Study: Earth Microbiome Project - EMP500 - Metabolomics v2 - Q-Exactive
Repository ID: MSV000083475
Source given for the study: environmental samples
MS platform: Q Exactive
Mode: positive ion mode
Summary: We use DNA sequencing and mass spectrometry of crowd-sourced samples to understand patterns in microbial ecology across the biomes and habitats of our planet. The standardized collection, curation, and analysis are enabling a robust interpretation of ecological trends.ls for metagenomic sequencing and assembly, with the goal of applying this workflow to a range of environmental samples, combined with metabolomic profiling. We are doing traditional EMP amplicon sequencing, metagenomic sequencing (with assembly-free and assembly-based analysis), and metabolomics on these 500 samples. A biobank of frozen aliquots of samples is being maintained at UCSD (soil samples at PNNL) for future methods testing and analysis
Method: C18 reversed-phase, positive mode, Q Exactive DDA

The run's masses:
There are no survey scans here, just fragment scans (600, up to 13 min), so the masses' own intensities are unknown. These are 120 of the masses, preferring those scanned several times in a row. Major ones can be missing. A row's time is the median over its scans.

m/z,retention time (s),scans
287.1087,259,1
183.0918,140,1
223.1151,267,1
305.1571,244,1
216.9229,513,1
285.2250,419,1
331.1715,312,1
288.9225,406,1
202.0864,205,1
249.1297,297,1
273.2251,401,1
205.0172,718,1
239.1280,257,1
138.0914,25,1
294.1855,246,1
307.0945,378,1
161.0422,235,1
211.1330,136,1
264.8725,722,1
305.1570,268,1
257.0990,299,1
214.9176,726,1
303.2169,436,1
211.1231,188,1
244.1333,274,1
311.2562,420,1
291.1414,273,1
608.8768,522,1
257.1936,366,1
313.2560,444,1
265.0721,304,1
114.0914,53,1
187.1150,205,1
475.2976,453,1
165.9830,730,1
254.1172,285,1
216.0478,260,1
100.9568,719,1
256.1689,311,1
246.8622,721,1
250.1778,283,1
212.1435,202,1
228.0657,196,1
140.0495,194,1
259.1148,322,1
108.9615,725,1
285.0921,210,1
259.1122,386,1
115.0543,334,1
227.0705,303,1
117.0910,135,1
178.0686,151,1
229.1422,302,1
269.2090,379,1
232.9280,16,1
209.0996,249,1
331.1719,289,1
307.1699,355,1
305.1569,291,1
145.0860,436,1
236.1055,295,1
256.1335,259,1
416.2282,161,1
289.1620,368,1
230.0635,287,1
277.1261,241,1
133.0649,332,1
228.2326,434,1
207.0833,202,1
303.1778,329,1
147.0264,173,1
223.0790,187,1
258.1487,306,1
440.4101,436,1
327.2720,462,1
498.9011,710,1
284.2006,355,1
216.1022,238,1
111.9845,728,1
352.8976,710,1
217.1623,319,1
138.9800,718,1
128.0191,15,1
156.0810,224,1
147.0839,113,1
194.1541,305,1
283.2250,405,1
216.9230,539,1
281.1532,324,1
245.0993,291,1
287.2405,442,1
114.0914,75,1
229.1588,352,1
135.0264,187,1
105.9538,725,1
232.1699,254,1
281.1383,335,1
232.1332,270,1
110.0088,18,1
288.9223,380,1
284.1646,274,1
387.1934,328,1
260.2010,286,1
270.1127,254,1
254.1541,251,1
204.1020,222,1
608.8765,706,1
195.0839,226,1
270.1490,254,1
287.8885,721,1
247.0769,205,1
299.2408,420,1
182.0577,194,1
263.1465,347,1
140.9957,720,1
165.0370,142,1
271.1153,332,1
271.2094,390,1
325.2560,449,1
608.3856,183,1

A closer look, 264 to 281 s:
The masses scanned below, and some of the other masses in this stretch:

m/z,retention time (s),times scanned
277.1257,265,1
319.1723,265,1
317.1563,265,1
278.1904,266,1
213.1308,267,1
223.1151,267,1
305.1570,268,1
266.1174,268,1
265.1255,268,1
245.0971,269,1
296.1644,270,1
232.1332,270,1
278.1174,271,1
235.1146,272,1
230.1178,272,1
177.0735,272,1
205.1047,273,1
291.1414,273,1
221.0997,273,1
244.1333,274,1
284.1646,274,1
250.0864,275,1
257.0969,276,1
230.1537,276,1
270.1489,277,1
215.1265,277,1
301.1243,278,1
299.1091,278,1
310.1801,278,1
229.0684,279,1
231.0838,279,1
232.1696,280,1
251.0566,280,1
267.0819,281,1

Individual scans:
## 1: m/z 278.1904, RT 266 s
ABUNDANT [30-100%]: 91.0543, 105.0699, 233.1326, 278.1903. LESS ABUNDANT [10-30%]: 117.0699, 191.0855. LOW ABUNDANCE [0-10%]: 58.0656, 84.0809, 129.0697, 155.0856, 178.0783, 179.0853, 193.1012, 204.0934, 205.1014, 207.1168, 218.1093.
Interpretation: Level 2: Amitriptyline | C20H23N | [M+H]+ | CN(C)CCC=C1c2ccccc2CCc2ccccc21.
Peaks:
  58.0656: C3H8N+ dimethyliminium
  84.0809: C5H10N+
  91.0543: C7H7+ benzyl/tropylium
  105.0699: C8H9+
  117.0699: C9H9+
  129.0697: C10H9+
  155.0856: C12H11+
  179.0853: C14H11+
  191.0855: C15H11+
  193.1012: C15H13+
  205.1014: C16H13+ (*C=C1c2ccccc2CCc2ccccc21)
  207.1168: C16H15+ (*C=C1c2ccccc2CCc2ccccc21)
  218.1093: C17H14+•
  233.1326: C18H17+
  278.1903: C20H24N+ precursor

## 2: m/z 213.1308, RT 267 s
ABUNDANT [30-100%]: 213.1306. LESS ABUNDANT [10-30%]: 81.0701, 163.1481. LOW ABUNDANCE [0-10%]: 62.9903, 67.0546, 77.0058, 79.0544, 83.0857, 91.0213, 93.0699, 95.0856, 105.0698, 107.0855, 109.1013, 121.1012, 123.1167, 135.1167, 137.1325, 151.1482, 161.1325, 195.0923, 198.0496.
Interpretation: Composition C12H21OS+; not identified further. (p = 0.99).
Peaks:
  62.9903: CH3OS+
  67.0546: C5H7+
  77.0058: C2H5OS+
  79.0544: C6H7+
  81.0701: C6H9+
  91.0213: C3H7OS+
  93.0699: C7H9+
  95.0856: C7H11+
  105.0698: C8H9+
  107.0855: C8H11+
  109.1013: C8H13+
  121.1012: C9H13+
  123.1167: C9H15+
  135.1167: C10H15+
  137.1325: C10H17+
  151.1482: C11H19+
  161.1325: C12H17+
  163.1481: C12H19+
  213.1306: C12H21OS+ precursor

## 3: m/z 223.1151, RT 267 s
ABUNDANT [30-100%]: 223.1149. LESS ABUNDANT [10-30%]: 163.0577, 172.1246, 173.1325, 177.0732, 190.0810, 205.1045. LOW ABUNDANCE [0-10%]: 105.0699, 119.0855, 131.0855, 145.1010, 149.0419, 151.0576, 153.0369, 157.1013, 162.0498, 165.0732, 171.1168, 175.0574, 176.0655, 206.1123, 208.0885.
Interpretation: Composition C13H19OS+; not identified further. (p = 0.99).
Peaks:
  105.0699: C8H9+
  119.0855: C9H11+
  131.0855: C10H11+
  145.1010: C11H13+
  149.0419: C9H9S+
  151.0576: C9H11S+
  153.0369: C8H9OS+
  157.1013: C12H13+
  162.0498: C10H10S+•
  163.0577: C10H11S+
  165.0732: C10H13S+
  171.1168: C13H15+
  172.1246: C13H16+•
  173.1325: C13H17+
  175.0574: C11H11S+
  176.0655: C11H12S+•
  177.0732: C11H13S+
  190.0810: C12H14S+•
  205.1045: C13H17S+
  206.1123: C13H18S+•
  223.1149: C13H19OS+ precursor

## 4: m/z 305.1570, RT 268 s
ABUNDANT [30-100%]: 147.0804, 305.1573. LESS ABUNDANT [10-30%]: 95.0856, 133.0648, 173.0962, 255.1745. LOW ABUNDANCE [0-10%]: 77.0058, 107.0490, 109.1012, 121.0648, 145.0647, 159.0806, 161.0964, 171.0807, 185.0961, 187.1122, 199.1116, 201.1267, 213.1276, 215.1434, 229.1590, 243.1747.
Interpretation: Tentative formulas, best first: C18H25O2S+ 0.81; C12H26NaO7+ 0.11. If C18H25O2S+: peaks explained: 255.1745 C18H23O+, 243.1747 C17H23O+, 229.1590 C16H21O+, 215.1434 C15H19O+, 213.1276 C15H17O+, 199.1116 C14H15O+, 187.1122 C13H15O+, 185.0961 C13H13O+, 173.0962 C12H13O+, 171.0807 C12H11O+, 161.0964 C11H13O+, 159.0806 C11H11O+, 147.0804 C10H11O+, 145.0647 C10H9O+, 133.0648 C9H9O+, 121.0648 C8H9O+, 109.1012 C8H13+, 107.0490 C7H7O+, 95.0856 C7H11+, 77.0058 C2H5OS+. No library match.

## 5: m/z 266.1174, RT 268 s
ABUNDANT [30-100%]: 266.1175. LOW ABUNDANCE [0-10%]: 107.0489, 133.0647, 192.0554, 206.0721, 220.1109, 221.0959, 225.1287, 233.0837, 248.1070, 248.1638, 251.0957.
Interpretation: Neutral losses: H2O to 248.1070. Small ions: 107.0489 C7H7O+. No formula scored well. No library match.

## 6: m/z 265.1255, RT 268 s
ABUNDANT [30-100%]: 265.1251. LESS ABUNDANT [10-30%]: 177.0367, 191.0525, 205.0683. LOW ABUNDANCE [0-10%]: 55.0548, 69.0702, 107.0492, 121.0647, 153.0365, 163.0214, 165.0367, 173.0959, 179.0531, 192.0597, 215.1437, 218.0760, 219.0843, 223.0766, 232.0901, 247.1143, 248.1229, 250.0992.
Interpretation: Ion formula probably C15H21O2S+. (p = 0.55).
Peaks:
  55.0548: C4H7+
  69.0702: C5H9+
  107.0492: C7H7O+
  121.0647: C8H9O+
  153.0365: C8H9OS+
  163.0214: C9H7OS+
  165.0367: C9H9OS+
  173.0959: C12H13O+
  177.0367: C10H9OS+
  179.0531: C10H11OS+
  191.0525: C11H11OS+
  205.0683: C12H13OS+
  215.1437: C15H19O+
  219.0843: C13H15OS+
  247.1143: C15H19OS+
  265.1251: C15H21O2S+ precursor

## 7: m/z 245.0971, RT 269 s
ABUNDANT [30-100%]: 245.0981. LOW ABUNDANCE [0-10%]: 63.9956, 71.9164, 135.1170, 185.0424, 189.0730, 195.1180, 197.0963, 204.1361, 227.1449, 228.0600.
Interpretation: Composition C13H18NaOS+; not identified further. This ion alone may not settle the call.

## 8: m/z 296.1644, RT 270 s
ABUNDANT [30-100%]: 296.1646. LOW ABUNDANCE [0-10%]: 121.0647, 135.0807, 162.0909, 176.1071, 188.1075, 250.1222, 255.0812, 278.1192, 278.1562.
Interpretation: Ion formula probably C19H22NO2+. (p = 0.88).
Peaks:
  121.0647: C8H9O+
  135.0807: C9H11O+
  162.0909: C10H12NO+
  176.1071: C11H14NO+
  188.1075: C12H14NO+
  250.1222: C17H16NO+
  296.1646: C19H22NO2+ precursor

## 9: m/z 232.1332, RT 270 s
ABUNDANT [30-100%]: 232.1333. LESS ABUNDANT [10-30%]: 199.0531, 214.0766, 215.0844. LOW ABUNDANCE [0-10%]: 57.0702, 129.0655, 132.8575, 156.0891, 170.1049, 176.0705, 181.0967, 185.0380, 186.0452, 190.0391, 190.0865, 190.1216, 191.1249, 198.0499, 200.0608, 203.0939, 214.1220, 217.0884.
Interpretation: Ion formula probably C14H18NO2+. This ion alone may not settle the call.

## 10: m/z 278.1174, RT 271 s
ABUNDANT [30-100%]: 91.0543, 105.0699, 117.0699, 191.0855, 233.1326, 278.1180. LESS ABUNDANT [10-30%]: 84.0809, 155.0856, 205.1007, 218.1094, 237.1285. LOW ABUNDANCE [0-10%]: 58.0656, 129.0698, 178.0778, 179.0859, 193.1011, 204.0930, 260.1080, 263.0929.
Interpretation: Ion formula probably C10H20N3O4S+. (p = 0.66).
Possible structures for C10H19N3O4S [M+H]+ (probability):
  Gln-Met, CSCCC(NC(=O)C(N)CCC(N)=O)C(=O)O: 0.50
  not listed: 0.50
Peaks:
  58.0656: C3H8N+
  84.0809: C5H10N+
  91.0543: C7H7+
  105.0699: C8H9+
  117.0699: C9H9+
  179.0859: C6H15N2O2S+
  191.0855: C7H15N2O2S+
  193.1011: C7H17N2O2S+
  205.1007: C8H17N2O2S+
  278.1180: C10H20N3O4S+ precursor

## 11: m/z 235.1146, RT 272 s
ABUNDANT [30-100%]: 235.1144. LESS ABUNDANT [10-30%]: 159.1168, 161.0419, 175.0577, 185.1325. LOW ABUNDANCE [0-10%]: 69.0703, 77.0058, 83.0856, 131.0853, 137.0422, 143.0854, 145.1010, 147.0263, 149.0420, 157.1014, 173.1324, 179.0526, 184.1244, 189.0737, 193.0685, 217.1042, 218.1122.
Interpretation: Composition C14H19OS+; not identified further. (p = 0.99).
Peaks:
  69.0703: C5H9+
  77.0058: C2H5OS+
  83.0856: C6H11+
  131.0853: C10H11+
  137.0422: C8H9S+
  143.0854: C11H11+
  145.1010: C11H13+
  147.0263: C9H7S+
  149.0420: C9H9S+
  157.1014: C12H13+
  159.1168: C12H15+
  161.0419: C10H9S+
  173.1324: C13H17+
  175.0577: C11H11S+
  179.0526: C10H11OS+
  185.1325: C14H17+
  189.0737: C12H13S+
  193.0685: C11H13OS+
  217.1042: C14H17S+
  218.1122: C14H18S+•
  235.1144: C14H19OS+ precursor

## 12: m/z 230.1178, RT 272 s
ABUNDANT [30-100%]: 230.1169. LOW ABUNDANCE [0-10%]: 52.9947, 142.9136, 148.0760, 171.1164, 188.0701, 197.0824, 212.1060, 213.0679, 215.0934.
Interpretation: Composition C14H16NO2+; not identified further.

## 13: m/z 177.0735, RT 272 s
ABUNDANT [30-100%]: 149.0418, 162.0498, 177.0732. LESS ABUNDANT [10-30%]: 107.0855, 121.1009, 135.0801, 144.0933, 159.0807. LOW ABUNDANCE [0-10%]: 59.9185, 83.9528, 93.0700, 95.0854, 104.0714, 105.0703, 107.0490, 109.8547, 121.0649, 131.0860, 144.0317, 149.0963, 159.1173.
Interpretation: Ion formula probably C11H13S+. Possibly formed in the source. (p = 0.89).
Peaks:
  93.0700: C7H9+
  95.0854: C7H11+
  105.0703: C8H9+
  107.0855: C8H11+
  131.0860: C10H11+
  144.0933: C11H12+•
  149.0418: C9H9S+
  162.0498: C10H10S+•
  177.0732: C11H13S+ precursor

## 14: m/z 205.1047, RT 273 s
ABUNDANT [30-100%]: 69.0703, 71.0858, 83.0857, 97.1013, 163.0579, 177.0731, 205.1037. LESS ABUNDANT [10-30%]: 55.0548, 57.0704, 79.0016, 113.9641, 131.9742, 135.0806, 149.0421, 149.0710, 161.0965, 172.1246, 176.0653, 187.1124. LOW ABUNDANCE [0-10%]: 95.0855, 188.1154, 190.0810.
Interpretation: Composition C13H17S+; not identified further. This ion alone may not settle the call. (p = 0.94).
Peaks:
  55.0548: C4H7+
  57.0704: C4H9+
  69.0703: C5H9+
  71.0858: C5H11+
  83.0857: C6H11+
  95.0855: C7H11+
  97.1013: C7H13+
  149.0421: C9H9S+
  163.0579: C10H11S+
  172.1246: C13H16+•
  176.0653: C11H12S+•
  177.0731: C11H13S+
  205.1037: C13H17S+ precursor

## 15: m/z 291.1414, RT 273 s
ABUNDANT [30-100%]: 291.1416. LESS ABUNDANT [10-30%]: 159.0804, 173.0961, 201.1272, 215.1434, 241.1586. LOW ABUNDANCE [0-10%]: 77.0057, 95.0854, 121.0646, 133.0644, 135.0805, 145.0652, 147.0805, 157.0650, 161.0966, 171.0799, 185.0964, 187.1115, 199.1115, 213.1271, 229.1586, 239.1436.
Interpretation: Formula only (level 4): ion C17H23O2S+; adduct uncertain.
Peaks:
  77.0057: C2H5OS+
  95.0854: C7H11+
  121.0646: C8H9O+
  133.0644: C9H9O+
  135.0805: C9H11O+
  145.0652: C10H9O+
  147.0805: C10H11O+
  157.0650: C11H9O+
  159.0804: C11H11O+
  161.0966: C11H13O+
  171.0799: C12H11O+
  173.0961: C12H13O+
  185.0964: C13H13O+
  187.1115: C13H15O+
  199.1115: C14H15O+
  201.1272: C14H17O+
  213.1271: C15H17O+
  215.1434: C15H19O+
  229.1586: C16H21O+
  239.1436: C17H19O+
  241.1586: C17H21O+
  291.1416: C17H23O2S+ precursor

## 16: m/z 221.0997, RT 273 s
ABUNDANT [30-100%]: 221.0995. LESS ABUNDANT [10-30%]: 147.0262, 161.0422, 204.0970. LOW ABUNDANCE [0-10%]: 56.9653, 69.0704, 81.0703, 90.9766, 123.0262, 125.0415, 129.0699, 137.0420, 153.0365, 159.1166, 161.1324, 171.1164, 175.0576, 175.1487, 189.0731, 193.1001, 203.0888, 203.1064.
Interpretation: Composition C13H17OS+; not identified further. (p = 1.00).
Peaks:
  69.0704: C5H9+
  81.0703: C6H9+
  123.0262: C7H7S+
  125.0415: C7H9S+
  129.0699: C10H9+
  137.0420: C8H9S+
  147.0262: C9H7S+
  153.0365: C8H9OS+
  159.1166: C12H15+
  161.0422: C10H9S+
  161.1324: C12H17+
  171.1164: C13H15+
  175.0576: C11H11S+
  189.0731: C12H13S+
  203.0888: C13H15S+
  204.0970: C13H16S+•
  221.0995: C13H17OS+ precursor

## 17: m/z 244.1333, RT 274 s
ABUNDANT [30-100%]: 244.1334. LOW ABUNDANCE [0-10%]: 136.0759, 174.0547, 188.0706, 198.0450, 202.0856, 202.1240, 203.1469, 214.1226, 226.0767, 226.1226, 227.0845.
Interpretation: Ion formula probably C15H18NO2+. (p = 0.87).
Possible structures for C15H17NO2 [M+H]+ (probability):
  2-(3-methylbutylamino)naphthalene-1,4-dione, CC(C)CCNC1=CC(=O)c2ccccc2C1=O: 0.11
  not listed: 0.89
Peaks:
  136.0759: C8H10NO+
  174.0547: C10H8NO2+
  188.0706: C11H10NO2+
  202.0856: C12H12NO2+
  214.1226: C14H16NO+
  226.1226: C15H16NO+
  244.1334: C15H18NO2+ precursor

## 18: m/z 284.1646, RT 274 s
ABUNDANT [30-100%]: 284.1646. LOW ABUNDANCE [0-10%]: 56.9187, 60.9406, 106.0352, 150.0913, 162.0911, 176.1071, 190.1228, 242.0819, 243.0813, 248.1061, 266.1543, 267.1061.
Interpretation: C18H22NO2+; most likely C18H21NO2 as [M+H]+. No structure assigned. (p = 0.88).
Peaks:
  150.0913: C9H12NO+
  162.0911: C10H12NO+
  176.1071: C11H14NO+
  190.1228: C12H16NO+
  266.1543: C18H20NO+
  284.1646: C18H22NO2+ precursor

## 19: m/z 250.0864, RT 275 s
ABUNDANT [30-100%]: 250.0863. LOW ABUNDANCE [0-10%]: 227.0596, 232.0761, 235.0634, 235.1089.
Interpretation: C16H12NO2+; most likely C16H11NO2 as [M+H]+. No structure assigned. (p = 0.81).
Peaks:
  232.0761: C16H10NO+
  235.0634: C15H9NO2+•
  250.0863: C16H12NO2+ precursor

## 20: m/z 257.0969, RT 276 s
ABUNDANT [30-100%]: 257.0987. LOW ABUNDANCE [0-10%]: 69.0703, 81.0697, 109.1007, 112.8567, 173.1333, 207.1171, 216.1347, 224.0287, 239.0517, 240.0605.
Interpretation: Composition C14H18NaOS+; not identified further. This ion alone may not settle the call.

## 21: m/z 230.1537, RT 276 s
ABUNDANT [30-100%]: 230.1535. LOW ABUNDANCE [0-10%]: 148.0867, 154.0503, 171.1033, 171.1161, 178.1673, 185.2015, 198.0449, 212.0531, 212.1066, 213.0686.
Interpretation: Ion formula probably C15H20NO+. This scan alone may not settle the call.

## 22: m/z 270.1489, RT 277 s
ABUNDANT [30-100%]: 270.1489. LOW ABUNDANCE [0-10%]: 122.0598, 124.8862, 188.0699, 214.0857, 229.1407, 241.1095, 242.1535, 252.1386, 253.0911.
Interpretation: C17H20NO2+; most likely C17H19NO2 as [M+H]+. No structure assigned. (p = 0.86).
Peaks:
  122.0598: C7H8NO+
  188.0699: C11H10NO2+
  214.0857: C13H12NO2+
  241.1095: C15H15NO2+•
  242.1535: C16H20NO+
  252.1386: C17H18NO+
  270.1489: C17H20NO2+ precursor

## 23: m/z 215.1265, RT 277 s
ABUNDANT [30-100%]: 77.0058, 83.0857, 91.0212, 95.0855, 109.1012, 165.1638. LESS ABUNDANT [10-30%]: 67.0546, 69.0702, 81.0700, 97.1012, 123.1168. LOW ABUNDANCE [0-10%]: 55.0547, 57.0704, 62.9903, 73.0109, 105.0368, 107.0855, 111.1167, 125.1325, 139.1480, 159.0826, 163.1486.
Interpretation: Small ions: 139.1480 C10H19+, 125.1325 C9H17+, 123.1168 C9H15+, 109.1012 C8H13+, 107.0855 C8H11+, 97.1012 C7H13+, 95.0855 C7H11+, 83.0857 C6H11+, 81.0700 C6H9+, 69.0702 C5H9+, 67.0546 C5H7+, 57.0704 C4H9+, 55.0547 C4H7+. No formula scored well. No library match.

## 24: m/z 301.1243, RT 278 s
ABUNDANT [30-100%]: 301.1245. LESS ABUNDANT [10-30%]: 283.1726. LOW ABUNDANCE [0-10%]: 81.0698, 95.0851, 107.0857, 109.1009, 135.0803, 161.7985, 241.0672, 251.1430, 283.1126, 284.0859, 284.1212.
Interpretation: Neutral losses: H2O to 283.1126. Small ions: 135.0803 C9H11O+, 109.1009 C8H13+, 107.0857 C8H11+, 81.0698 C6H9+. No formula scored well. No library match.

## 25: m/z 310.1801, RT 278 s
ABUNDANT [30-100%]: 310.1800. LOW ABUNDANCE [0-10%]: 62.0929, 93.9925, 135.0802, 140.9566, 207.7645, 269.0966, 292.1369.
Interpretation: Composition C20H24NO2+; not identified further. This scan alone may not settle the call.

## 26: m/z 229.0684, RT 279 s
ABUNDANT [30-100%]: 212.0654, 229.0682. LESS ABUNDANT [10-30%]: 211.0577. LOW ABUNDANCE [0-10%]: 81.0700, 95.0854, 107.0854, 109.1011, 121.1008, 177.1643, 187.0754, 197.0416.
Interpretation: C14H13OS+; most likely C14H12OS as [M+H]+. No structure assigned. (p = 0.75).
Possible structures for C14H12OS [M+H]+ (probability):
  2,8-dimethyldibenzothiophene 5-oxide, Cc1ccc2c(c1)-c1cc(C)ccc1S2=O: 0.16
  2-methyl-9H-thioxanthene 10-oxide, Cc1ccc2c(c1)Cc1ccccc1S2=O: 0.05
  2-methylsulfinyl-9H-fluorene, CS(=O)c1ccc2c(c1)Cc1ccccc1-2: 0.03
  3,7-dimethyldibenzothiophene 5-oxide, Cc1ccc2c(c1)S(=O)c1cc(C)ccc1-2: 0.03
  not listed: 0.73
Peaks:
  81.0700: C6H9+
  197.0416: C13H9S+
  211.0577: C14H11S+
  212.0654: C14H12S+•
  229.0682: C14H13OS+ precursor

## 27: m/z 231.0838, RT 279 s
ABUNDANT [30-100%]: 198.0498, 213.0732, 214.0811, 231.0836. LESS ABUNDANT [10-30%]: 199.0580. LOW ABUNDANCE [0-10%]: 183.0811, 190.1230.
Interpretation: C14H15OS+; most likely C14H14OS as [M+H]+. No structure assigned. (p = 0.87).
Peaks:
  183.0811: C13H11O+
  198.0498: C13H10S+•
  199.0580: C13H11S+
  213.0732: C14H13S+
  214.0811: C14H14S+•
  231.0836: C14H15OS+ precursor

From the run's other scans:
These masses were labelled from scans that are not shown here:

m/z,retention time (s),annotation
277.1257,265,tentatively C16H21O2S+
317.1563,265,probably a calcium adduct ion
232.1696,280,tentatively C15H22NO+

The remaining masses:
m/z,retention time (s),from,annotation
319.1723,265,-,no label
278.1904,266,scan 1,"putatively Amitriptyline, C20H23N [M+H]+"
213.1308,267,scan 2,C12H21OS+
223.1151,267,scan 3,C13H19OS+
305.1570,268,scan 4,no label
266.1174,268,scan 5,no label
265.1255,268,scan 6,tentatively C15H21O2S+
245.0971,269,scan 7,probably C13H18NaOS+
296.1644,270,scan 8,tentatively C19H22NO2+
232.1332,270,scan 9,tentatively C14H18NO2+
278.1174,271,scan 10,tentatively C10H20N3O4S+
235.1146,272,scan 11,C14H19OS+
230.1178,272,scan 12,probably C14H16NO2+
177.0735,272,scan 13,tentatively C11H13S+
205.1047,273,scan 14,probably C13H17S+
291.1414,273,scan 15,C17H23O2S+
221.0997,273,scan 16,C13H17OS+
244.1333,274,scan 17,tentatively C15H18NO2+
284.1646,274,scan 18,probably C18H21NO2 [M+H]+
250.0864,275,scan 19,probably C16H11NO2 [M+H]+
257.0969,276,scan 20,probably C14H18NaOS+
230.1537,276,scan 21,tentatively C15H20NO+
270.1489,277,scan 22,probably C17H19NO2 [M+H]+
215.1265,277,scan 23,no label
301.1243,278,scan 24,no label
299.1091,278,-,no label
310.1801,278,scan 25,probably C20H24NO2+
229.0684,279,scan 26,probably C14H12OS [M+H]+
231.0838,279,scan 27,probably C14H14OS [M+H]+
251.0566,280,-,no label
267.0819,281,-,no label